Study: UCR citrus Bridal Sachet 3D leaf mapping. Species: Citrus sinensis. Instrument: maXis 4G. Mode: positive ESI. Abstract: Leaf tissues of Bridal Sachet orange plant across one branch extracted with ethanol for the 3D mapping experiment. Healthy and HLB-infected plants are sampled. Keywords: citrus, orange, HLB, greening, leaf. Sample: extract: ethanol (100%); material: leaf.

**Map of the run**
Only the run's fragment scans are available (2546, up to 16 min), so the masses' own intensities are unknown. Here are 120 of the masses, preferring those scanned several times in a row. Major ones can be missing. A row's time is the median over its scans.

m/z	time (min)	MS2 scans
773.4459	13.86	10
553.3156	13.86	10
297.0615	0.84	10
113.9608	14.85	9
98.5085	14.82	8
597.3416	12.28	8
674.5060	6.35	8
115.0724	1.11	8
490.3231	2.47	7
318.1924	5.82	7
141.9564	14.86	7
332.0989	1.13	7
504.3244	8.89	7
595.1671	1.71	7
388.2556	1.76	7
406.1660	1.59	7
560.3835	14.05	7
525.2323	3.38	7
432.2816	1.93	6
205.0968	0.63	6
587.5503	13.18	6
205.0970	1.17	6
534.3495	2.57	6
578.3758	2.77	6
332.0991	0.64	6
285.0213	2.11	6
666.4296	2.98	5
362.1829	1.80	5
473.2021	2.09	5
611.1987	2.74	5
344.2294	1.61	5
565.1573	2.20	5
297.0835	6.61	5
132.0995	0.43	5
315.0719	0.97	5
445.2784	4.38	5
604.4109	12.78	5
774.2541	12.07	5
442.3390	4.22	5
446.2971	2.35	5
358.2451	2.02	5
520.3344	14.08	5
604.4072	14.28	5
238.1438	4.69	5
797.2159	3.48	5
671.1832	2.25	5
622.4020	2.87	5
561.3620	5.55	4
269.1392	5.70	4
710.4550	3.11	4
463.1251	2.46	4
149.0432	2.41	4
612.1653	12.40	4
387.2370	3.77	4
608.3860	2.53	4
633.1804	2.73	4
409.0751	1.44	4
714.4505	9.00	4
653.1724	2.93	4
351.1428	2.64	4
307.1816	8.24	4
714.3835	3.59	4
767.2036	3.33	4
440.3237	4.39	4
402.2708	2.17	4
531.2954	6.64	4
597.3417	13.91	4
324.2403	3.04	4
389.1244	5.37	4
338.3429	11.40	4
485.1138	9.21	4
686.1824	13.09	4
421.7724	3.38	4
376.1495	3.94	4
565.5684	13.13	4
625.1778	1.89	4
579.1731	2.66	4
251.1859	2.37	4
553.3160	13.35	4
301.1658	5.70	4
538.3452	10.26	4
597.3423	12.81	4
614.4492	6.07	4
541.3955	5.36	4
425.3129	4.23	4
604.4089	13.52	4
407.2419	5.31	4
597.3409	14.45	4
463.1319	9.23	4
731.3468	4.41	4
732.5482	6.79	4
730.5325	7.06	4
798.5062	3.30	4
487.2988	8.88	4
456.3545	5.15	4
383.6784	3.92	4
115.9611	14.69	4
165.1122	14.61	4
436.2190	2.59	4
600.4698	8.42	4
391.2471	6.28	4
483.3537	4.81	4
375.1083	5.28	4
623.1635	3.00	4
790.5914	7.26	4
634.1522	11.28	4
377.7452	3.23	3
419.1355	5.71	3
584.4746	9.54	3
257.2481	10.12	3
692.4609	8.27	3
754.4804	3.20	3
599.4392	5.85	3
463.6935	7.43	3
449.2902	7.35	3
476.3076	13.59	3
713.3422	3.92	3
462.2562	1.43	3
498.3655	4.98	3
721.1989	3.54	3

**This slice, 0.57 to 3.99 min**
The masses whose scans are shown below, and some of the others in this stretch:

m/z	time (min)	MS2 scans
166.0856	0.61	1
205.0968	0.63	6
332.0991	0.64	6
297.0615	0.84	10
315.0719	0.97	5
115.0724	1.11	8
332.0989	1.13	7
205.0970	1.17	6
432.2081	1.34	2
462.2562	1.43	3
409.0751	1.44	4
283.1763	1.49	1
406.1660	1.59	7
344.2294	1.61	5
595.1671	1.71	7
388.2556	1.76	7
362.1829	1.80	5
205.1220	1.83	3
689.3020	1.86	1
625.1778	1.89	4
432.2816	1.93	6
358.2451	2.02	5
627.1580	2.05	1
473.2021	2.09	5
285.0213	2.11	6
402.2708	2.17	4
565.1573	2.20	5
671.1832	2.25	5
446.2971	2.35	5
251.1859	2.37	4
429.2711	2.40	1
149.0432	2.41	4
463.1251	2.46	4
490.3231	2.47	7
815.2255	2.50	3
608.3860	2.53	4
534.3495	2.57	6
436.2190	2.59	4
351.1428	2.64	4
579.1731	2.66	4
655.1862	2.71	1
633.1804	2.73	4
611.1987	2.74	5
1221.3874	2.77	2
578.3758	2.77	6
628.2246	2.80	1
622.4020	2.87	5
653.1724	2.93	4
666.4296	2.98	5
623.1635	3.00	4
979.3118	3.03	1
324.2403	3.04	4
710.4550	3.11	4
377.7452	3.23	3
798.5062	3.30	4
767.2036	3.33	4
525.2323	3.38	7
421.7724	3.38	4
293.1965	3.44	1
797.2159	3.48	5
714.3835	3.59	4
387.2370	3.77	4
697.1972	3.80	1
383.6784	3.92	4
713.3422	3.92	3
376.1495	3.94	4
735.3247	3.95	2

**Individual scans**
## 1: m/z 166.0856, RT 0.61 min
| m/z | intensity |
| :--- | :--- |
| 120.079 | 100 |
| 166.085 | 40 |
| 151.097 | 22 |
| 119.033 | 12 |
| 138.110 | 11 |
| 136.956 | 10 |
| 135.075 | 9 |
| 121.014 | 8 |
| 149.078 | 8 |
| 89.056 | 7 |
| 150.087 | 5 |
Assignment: Ion C9H12NO2+, likely [M+H]+ of C9H11NO2; structure open. Estimated probability 0.97.
Structure candidates for C9H11NO2 [M+H]+, most likely first:
- Phenylalanine, NC(Cc1ccccc1)C(=O)O, p=0.18
- something else, p=0.82

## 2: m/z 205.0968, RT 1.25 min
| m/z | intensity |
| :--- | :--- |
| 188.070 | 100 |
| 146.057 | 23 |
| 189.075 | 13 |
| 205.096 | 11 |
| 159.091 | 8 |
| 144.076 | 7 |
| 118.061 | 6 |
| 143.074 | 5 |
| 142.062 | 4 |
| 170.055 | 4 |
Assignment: Neutral losses: H3N (ammonia) to 188.070, CH2O2 (formic acid (or H2O + CO)) to 159.091. Marker ions: 159.091 tryptophan immonium. Neutral formula C11H12N2O2 ([M+H]+); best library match Tryptophan, SMILES NC(Cc1c[nH]c2ccccc12)C(=O)O. Could also be O=C(O)CNCc1c[nH]c2ccccc12.

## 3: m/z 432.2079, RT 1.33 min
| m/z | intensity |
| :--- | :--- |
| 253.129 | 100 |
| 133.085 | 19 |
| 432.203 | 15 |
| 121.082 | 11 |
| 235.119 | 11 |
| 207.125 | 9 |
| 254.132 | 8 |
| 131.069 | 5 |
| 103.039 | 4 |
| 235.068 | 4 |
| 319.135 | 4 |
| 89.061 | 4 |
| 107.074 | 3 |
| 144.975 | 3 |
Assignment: The ion is C16H34NO12+. Estimated probability 0.92.

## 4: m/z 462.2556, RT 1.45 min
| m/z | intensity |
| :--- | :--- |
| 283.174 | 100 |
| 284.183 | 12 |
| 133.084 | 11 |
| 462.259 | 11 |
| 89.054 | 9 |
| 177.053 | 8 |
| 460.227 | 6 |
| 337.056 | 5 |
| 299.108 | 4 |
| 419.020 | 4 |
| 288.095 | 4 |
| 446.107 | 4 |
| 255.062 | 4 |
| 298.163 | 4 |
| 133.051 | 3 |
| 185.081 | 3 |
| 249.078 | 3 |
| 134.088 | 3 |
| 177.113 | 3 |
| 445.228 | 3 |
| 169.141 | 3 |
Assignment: Fragment formulas: 284.183 C15H26NO4+, 283.174 C12H27O7+. Ion C18H40NO12+, likely [M+NH4]+ of C18H36O12; structure open. Estimated probability 0.91.
Structure candidates for C18H36O12 [M+NH4]+, most likely first:
- OCCOCCOCCOCCOCCOCCOC1OC(CO)C(O)C(O)C1O (in silico), p=0.20
- something else, p=0.80

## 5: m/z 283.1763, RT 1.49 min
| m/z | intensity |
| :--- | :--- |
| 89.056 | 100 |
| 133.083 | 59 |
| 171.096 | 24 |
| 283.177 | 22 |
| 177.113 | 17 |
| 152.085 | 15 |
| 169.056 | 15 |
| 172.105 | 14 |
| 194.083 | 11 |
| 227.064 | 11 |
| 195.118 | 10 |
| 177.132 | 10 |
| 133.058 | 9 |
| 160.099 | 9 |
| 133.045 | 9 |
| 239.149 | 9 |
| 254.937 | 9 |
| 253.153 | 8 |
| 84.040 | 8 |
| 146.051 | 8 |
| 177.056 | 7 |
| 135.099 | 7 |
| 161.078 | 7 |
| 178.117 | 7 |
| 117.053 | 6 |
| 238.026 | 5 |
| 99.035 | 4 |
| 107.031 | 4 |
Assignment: Tentative composition C12H27O7+. Much of the strong signal is not assigned to this ion.

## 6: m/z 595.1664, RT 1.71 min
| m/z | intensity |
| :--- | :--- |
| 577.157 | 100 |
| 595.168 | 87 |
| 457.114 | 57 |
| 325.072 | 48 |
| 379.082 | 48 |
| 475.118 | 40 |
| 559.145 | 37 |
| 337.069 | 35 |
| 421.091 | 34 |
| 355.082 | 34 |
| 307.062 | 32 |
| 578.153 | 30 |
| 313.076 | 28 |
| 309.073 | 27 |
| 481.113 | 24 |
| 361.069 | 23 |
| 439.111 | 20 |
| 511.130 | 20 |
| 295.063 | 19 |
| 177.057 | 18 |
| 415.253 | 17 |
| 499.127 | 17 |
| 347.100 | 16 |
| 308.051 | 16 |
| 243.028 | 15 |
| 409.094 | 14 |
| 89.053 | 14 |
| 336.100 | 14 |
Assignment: Peaks explained: 577.157 C27H29O14+, 559.145 C27H27O13+, 475.118 C23H23O11+, 379.082 C14H19O12+, 355.082 C19H15O7+, 337.069 C19H13O6+. The ion is C27H31O15+. Estimated probability 1.00.

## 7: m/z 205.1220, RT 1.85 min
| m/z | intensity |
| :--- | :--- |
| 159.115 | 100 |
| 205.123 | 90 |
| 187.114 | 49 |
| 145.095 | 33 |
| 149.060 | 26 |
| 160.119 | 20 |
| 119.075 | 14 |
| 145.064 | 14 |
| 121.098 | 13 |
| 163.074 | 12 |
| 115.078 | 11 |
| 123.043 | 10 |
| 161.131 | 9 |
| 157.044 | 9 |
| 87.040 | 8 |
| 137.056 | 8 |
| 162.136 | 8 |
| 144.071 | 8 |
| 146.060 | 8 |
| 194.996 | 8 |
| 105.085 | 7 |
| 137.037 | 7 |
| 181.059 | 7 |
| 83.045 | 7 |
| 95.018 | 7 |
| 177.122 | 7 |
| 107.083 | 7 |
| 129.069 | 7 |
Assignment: The ion is C13H17O2+. Estimated probability 0.98.

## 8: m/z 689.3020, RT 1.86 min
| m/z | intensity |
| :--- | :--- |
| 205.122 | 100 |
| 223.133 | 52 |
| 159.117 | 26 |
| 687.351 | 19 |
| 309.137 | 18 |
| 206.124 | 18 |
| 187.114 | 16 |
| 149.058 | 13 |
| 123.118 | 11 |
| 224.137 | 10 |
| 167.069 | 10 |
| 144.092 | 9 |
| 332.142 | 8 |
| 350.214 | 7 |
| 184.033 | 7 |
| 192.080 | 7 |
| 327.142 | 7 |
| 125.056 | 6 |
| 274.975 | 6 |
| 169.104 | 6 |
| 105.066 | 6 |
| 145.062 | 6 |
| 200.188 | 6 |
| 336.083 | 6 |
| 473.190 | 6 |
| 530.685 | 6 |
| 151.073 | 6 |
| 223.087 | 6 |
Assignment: The ion is C32H49O16+. This ion alone may not settle the call. Estimated probability 0.96.

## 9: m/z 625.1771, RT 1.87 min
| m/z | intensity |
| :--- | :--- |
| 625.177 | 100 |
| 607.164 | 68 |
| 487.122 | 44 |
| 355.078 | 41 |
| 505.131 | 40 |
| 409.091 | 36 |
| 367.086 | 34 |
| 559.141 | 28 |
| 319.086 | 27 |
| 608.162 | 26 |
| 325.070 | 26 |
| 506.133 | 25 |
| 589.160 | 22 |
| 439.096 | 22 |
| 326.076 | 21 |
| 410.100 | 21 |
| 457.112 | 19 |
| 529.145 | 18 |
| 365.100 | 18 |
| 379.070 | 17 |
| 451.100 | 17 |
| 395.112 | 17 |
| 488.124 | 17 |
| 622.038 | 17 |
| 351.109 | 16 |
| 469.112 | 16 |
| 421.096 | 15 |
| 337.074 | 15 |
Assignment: Fragment formulas: 607.164 C28H31O15+, 559.141 C27H27O13+, 505.131 C24H25O12+, 487.122 C24H23O11+, 367.086 C13H19O12+, 355.078 C19H15O7+. The ion is C28H33O16+. Estimated probability 0.98.

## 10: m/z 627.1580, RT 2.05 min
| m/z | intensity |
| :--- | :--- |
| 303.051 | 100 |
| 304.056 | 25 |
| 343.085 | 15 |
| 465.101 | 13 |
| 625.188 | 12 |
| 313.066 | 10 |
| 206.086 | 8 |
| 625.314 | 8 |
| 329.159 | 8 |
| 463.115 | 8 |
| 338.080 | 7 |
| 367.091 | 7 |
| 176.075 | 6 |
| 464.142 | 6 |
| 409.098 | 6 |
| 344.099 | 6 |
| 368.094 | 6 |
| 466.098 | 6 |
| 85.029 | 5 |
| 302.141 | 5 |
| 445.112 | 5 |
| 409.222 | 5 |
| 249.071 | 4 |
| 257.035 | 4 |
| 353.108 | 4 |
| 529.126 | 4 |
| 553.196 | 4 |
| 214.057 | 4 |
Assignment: The ion is C27H31O17+. Estimated probability 0.96.

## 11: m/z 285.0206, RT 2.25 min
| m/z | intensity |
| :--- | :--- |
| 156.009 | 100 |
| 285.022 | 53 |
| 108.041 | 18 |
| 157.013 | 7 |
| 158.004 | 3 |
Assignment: Sulfachloropyridazine, Nc1ccc(S(=O)(=O)Nc2ccc(Cl)nn2)cc1; C10H9ClN4O2S, [M+H]+. No standard was run. Estimated probability 0.91. Likely class: Benzene and substituted derivatives.
Structure candidates for C10H9ClN4O2S [M+H]+, most likely first:
- Sulfachloropyridazine, Nc1ccc(S(=O)(=O)Nc2ccc(Cl)nn2)cc1, p=0.91
- Sulfaclozine, Nc1ccc(S(=O)(=O)Nc2cncc(Cl)n2)cc1, p=0.04
- something else, p=0.05

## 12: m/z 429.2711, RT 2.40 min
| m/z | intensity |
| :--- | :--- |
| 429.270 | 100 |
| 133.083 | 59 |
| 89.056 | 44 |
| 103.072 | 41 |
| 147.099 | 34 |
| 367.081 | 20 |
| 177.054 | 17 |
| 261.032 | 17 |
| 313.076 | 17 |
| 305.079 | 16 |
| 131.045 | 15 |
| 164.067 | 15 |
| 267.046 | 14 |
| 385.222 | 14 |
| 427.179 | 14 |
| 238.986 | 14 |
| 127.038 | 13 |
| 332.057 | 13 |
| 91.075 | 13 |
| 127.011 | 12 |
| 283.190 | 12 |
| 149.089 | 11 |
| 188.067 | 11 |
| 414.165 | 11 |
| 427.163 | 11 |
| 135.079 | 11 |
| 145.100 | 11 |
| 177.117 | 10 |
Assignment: Tentative composition C19H41O10+. A better scan would help confirm this. Much of the strong signal is not assigned to this ion.

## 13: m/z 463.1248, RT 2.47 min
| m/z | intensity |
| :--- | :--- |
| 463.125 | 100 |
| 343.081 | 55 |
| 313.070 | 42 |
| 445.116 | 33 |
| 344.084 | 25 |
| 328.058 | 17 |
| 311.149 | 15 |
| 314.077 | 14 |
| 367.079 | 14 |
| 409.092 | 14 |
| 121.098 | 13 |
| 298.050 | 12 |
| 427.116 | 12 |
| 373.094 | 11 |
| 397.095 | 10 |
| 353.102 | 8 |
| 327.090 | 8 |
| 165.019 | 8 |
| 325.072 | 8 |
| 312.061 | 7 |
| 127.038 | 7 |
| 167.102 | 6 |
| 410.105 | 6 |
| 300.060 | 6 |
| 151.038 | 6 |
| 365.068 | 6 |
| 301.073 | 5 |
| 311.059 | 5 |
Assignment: The ion is C22H23O11+. Estimated probability 1.00. Likely class: Flavonoids.

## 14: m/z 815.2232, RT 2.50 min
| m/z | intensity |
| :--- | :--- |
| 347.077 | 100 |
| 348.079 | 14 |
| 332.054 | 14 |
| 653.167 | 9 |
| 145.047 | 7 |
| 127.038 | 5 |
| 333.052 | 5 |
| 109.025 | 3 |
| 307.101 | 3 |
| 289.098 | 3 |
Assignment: Fragment formulas: 653.167 C29H33O17+, 347.077 C17H15O8+. Ion C35H43O22+, likely [M+H]+ of C35H42O22; structure open. Estimated probability 0.92.
Structure candidates for C35H42O22 [M+H]+, most likely first:
- COc1cc(-c2oc3c(OC)c(O)cc(O)c3c(=O)c2OC2OC(COC(=O)CC(C)(O)CC(=O)OC3OC(CO)C(O)C(O)C3O)C(O)C(O)C2O)ccc1O, p=0.16
- something else, p=0.84

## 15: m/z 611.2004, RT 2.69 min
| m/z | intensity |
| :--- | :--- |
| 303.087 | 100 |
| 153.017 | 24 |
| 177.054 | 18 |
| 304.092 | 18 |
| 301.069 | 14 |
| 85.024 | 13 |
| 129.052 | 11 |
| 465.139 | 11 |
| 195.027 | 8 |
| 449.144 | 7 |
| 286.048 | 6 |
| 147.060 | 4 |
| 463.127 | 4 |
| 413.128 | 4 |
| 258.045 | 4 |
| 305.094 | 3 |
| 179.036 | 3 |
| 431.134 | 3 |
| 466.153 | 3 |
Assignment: C28H34O15, [M+H]+: Hesperidin or an isomer (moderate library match). COc1ccc(C2CC(=O)c3c(O)cc(OC4OC(COC5OC(C)C(O)C(O)C5O)C(O)C(O)C4O)cc3O2)cc1O The isomer Neohesperidin (COc1ccc(C2CC(=O)c3c(O)cc(OC4OC(CO)C(O)C(O)C4OC4OC(C)C(O)C(O)C4O)cc3O2)cc1O) fits about as well.

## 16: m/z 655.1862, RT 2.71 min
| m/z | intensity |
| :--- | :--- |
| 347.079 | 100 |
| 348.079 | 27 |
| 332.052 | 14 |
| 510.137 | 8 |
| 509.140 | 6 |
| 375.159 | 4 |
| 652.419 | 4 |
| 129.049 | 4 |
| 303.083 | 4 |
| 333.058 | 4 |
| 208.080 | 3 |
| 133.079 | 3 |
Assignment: Fragments: 509.140 C27H25O10+, 375.159 C24H23O4+, 347.079 C10H19O13+, 303.083 C16H15O6+. The ion is C29H35O17+. Estimated probability 1.00. Likely class: Flavonoids.

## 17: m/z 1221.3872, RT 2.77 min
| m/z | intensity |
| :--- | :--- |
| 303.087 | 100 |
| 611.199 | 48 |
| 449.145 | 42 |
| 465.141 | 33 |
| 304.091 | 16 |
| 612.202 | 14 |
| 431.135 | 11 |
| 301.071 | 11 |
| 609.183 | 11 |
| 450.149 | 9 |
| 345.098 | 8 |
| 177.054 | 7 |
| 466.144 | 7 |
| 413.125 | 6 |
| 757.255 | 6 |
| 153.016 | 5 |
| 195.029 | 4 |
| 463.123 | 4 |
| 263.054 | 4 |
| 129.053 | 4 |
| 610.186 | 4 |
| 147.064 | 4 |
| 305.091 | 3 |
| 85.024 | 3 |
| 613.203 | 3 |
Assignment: Comes out with scan 15, and the two masses fit one molecule, C28H34O15, as [M+H]+ there and [2M+H]+ here. The ion is then C56H69O30+.

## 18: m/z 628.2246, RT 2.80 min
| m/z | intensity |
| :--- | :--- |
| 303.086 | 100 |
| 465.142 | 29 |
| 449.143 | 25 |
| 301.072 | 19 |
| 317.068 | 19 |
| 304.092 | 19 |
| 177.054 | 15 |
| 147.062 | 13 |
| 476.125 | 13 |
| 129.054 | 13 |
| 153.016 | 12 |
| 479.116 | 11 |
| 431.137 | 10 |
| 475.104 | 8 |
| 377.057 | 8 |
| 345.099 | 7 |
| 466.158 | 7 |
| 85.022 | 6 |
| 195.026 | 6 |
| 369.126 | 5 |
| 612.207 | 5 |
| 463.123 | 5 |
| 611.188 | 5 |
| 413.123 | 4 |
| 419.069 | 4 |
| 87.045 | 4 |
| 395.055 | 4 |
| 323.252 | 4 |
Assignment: Elutes with scan 15, and the two masses fit one molecule, C28H34O15, as [M+H]+ there and [M+NH4]+ here. So this ion is probably C28H38NO15+.

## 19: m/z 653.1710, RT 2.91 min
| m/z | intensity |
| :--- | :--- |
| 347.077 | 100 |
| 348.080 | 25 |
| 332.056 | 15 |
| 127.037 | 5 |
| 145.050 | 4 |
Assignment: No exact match. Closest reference: Spinacetin 3-gentiobioside, COc1cc(-c2oc3cc(O)c(OC)c(O)c3c(=O)c2OC2OC(COC3OC(CO)C(O)C(O)C3O)C(O)C(O)C2O)ccc1O ([M+H]+ 671.1818), shifted by -18.0106 (-H2O). That gives C29H33O17+. Treat the relationship as a lead only.

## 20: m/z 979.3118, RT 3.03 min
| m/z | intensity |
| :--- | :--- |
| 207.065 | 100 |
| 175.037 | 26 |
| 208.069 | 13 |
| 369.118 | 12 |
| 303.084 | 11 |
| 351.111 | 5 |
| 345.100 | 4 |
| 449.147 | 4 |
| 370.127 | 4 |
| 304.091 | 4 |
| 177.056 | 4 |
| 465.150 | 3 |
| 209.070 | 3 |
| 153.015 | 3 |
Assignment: Assigned ions: 369.118 C17H21O9+, 303.084 C16H15O6+, 207.065 C11H11O4+, 175.037 C10H7O3+. The ion is C45H55O24+. Estimated probability 0.99.

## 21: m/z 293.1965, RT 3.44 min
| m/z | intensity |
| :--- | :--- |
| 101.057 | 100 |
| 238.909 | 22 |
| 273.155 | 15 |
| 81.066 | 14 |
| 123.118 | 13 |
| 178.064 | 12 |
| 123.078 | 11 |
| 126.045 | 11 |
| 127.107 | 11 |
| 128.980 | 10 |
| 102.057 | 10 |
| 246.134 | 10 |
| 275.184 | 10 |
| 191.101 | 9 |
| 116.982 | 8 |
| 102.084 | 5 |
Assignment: Low-mass fragments fit 123.118 C9H15+. Candidate ion formulas, none certain: C15H25N4O2+ 0.12.

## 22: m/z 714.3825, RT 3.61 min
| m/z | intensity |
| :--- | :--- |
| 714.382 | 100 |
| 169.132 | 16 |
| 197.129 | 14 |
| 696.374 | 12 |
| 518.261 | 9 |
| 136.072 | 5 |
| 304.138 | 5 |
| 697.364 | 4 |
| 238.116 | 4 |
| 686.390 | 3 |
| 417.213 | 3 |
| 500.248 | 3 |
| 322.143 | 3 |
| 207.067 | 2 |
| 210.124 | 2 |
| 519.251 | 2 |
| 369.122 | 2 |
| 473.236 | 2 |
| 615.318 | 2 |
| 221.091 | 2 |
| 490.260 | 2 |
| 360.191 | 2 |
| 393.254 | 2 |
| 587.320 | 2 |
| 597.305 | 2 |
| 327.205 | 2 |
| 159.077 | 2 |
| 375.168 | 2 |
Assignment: Ion C35H52N7O9+, likely [M+H]+ of C35H51N7O9; structure open. Estimated probability 0.95.
Structure candidates for C35H51N7O9 [M+H]+, most likely first:
- CC(C)C1NC(=O)C2CCCN2C(=O)C(C(C)C)NC(=O)C2CCCN2C(=O)C(C(C)O)NC(=O)CNC(=O)C(Cc2ccc(O)cc2)NC1=O (in silico), p=0.21
- something else, p=0.79

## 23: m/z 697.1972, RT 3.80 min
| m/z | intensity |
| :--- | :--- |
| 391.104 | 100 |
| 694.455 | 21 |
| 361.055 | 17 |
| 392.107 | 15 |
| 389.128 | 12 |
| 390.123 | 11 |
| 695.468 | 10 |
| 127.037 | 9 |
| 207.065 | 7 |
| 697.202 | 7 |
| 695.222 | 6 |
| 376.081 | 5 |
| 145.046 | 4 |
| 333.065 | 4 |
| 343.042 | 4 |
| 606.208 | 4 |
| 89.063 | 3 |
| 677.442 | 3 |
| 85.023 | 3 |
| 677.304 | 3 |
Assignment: Fragments: 389.128 C13H25O13+, 361.055 C17H13O9+. Ion C31H37O18+, likely [M+H]+ of C31H36O18; structure open. Estimated probability 0.90.
Structure candidates for C31H36O18 [M+H]+, most likely first:
- COc1cc(-c2oc3c(OC)c(O)c(OC)c(OC)c3c(=O)c2OC2OC(COC(=O)CC(C)(O)CC(=O)O)C(O)C(O)C2O)ccc1O, p=0.26
- something else, p=0.74

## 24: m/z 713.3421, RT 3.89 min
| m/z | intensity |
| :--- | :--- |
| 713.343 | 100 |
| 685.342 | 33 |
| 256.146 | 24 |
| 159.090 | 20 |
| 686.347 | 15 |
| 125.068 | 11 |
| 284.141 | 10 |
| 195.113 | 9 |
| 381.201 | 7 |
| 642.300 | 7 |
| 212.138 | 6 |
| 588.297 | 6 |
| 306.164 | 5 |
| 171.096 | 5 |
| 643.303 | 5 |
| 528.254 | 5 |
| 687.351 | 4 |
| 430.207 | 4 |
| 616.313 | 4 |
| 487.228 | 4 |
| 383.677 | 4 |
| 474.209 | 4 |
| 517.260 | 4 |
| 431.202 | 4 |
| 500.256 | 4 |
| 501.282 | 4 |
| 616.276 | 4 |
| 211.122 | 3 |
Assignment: Ion C37H45N8O7+, likely [M+H]+ of C37H44N8O7; structure open. Estimated probability 0.93. Likely class: Carboxylic acids and derivatives.
Structure candidates for C37H44N8O7 [M+H]+, most likely first:
- CC1NC(=O)CNC(=O)CNC(=O)C(Cc2ccccc2)NC(=O)C(Cc2c[nH]c3ccccc23)NC(=O)C2CCCN2C(=O)C2CCCN2C1=O (in silico), p=0.21
- something else, p=0.79

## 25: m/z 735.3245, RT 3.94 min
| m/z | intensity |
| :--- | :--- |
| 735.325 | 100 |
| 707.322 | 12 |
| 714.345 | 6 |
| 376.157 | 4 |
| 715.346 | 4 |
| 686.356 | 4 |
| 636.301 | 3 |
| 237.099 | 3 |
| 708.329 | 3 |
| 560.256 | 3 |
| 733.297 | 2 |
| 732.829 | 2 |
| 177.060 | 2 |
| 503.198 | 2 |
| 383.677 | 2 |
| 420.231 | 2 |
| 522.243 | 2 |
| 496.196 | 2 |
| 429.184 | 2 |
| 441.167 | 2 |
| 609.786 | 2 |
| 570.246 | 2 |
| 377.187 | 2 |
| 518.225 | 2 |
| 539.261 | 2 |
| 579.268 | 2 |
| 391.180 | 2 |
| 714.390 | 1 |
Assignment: Appears at about the same time as scan 24, and the two masses fit one molecule, C37H44N8O7, as [M+H]+ there and [M+Na]+ here. Tentatively Citrusin II, CC1NC(=O)C2CCCN2C(=O)CNC(=O)CNC(=O)C(Cc2c[nH]c3ccccc23)NC(=O)C(Cc2ccccc2)NC(=O)C2CCCN2C1=O or a related isomer (C37H44N8O7, [M+Na]+). A better scan would help confirm this. Estimated probability 0.51.

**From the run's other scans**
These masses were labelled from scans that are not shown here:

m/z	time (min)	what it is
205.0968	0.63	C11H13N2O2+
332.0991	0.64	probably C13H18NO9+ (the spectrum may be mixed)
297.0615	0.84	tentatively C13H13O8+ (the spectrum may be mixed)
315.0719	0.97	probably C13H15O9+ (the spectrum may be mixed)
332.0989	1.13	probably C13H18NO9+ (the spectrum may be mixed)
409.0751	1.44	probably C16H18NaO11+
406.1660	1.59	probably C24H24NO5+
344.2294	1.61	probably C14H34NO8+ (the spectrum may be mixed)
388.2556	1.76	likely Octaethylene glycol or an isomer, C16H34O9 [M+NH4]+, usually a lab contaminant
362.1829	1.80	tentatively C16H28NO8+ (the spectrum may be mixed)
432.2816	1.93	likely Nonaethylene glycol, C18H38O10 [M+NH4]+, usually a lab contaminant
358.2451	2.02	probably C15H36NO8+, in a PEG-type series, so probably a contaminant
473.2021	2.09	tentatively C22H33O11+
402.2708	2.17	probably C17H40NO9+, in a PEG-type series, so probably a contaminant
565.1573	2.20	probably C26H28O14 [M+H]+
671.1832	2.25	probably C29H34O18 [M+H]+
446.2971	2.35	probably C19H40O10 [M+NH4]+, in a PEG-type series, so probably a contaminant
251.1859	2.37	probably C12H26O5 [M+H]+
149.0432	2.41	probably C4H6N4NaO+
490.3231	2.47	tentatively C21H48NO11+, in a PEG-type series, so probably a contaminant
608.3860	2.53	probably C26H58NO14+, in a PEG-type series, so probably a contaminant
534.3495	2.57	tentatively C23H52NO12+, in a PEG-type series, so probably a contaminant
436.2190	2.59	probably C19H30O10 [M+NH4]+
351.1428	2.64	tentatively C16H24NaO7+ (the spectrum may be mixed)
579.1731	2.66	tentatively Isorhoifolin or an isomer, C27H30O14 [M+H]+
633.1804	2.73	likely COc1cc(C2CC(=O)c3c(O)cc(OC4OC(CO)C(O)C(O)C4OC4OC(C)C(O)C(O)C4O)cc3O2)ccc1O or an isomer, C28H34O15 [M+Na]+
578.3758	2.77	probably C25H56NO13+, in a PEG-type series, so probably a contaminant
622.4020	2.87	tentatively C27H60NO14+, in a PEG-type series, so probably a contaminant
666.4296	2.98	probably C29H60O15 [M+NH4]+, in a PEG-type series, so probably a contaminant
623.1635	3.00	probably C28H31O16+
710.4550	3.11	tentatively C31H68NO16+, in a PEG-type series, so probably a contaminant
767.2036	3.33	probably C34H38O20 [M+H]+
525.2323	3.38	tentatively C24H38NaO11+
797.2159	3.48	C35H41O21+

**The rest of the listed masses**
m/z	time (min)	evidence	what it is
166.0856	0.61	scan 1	probably C9H11NO2 [M+H]+
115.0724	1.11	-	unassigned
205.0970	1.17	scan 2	putatively Tryptophan or an isomer, C11H12N2O2 [M+H]+
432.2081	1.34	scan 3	C16H34NO12+
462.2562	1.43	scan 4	probably C18H36O12 [M+NH4]+
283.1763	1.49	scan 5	tentatively C12H27O7+ (the spectrum may be mixed), in a PEG-type series, so probably a contaminant
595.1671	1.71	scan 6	C27H31O15+
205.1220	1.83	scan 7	C13H17O2+
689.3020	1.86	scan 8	probably C32H49O16+
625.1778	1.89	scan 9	C28H33O16+
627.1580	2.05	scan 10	C27H31O17+
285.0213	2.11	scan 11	Sulfachloropyridazine, C10H9ClN4O2S [M+H]+, often an added standard
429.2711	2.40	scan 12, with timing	probably [M+H]+ of the molecule that gives 446.2971 (C19H40O10), in a PEG-type series, so probably a contaminant
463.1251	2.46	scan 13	C22H23O11+
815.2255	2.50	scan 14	probably C35H42O22 [M+H]+
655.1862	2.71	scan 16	C29H35O17+
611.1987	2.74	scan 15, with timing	tentatively Hesperidin or an isomer, C28H34O15 [M+H]+, though it may just be [M+H]+ of the molecule that gives 633.1804 (C28H34O15)
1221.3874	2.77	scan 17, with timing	probably [2M+H]+ of the molecule that gives 633.1804 (C28H34O15)
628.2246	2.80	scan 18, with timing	probably [M+NH4]+ of the molecule that gives 633.1804 (C28H34O15)
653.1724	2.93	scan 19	C29H33O17+
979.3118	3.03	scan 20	C45H55O24+
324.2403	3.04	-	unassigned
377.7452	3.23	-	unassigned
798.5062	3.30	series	probably an ethoxylated polymer, one of a series with steps of C2H4O
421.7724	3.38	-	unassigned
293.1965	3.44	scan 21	unassigned
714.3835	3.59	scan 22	probably C35H51N7O9 [M+H]+
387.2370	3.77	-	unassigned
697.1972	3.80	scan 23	probably C31H36O18 [M+H]+
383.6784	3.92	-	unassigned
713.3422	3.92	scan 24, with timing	probably [M+H]+ of the molecule that gives 735.3247 (tentatively Citrusin II or an isomer)
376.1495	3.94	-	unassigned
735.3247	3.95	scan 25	tentatively Citrusin II or an isomer, C37H44N8O7 [M+Na]+

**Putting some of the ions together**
- At 2.35 min, 2 masses probably come from one molecule, C19H40O10, in a PEG-type series, so probably a contaminant: 446.2971 [M+NH4]+ and 429.2711 [M+H]+.
- At 2.73 min, 3 masses probably come from one molecule, likely COc1cc(C2CC(=O)c3c(O)cc(OC4OC(CO)C(O)C(O)C4OC4OC(C)C(O)C(O)C4O)cc3O2)ccc1O or an isomer (C28H34O15): 633.1804 [M+Na]+, 628.2246 [M+NH4]+ and 1221.3874 [2M+H]+.
- At 3.95 min, 2 masses probably come from one molecule, tentatively Citrusin II or an isomer (C37H44N8O7): 735.3247 [M+Na]+ and 713.3422 [M+H]+.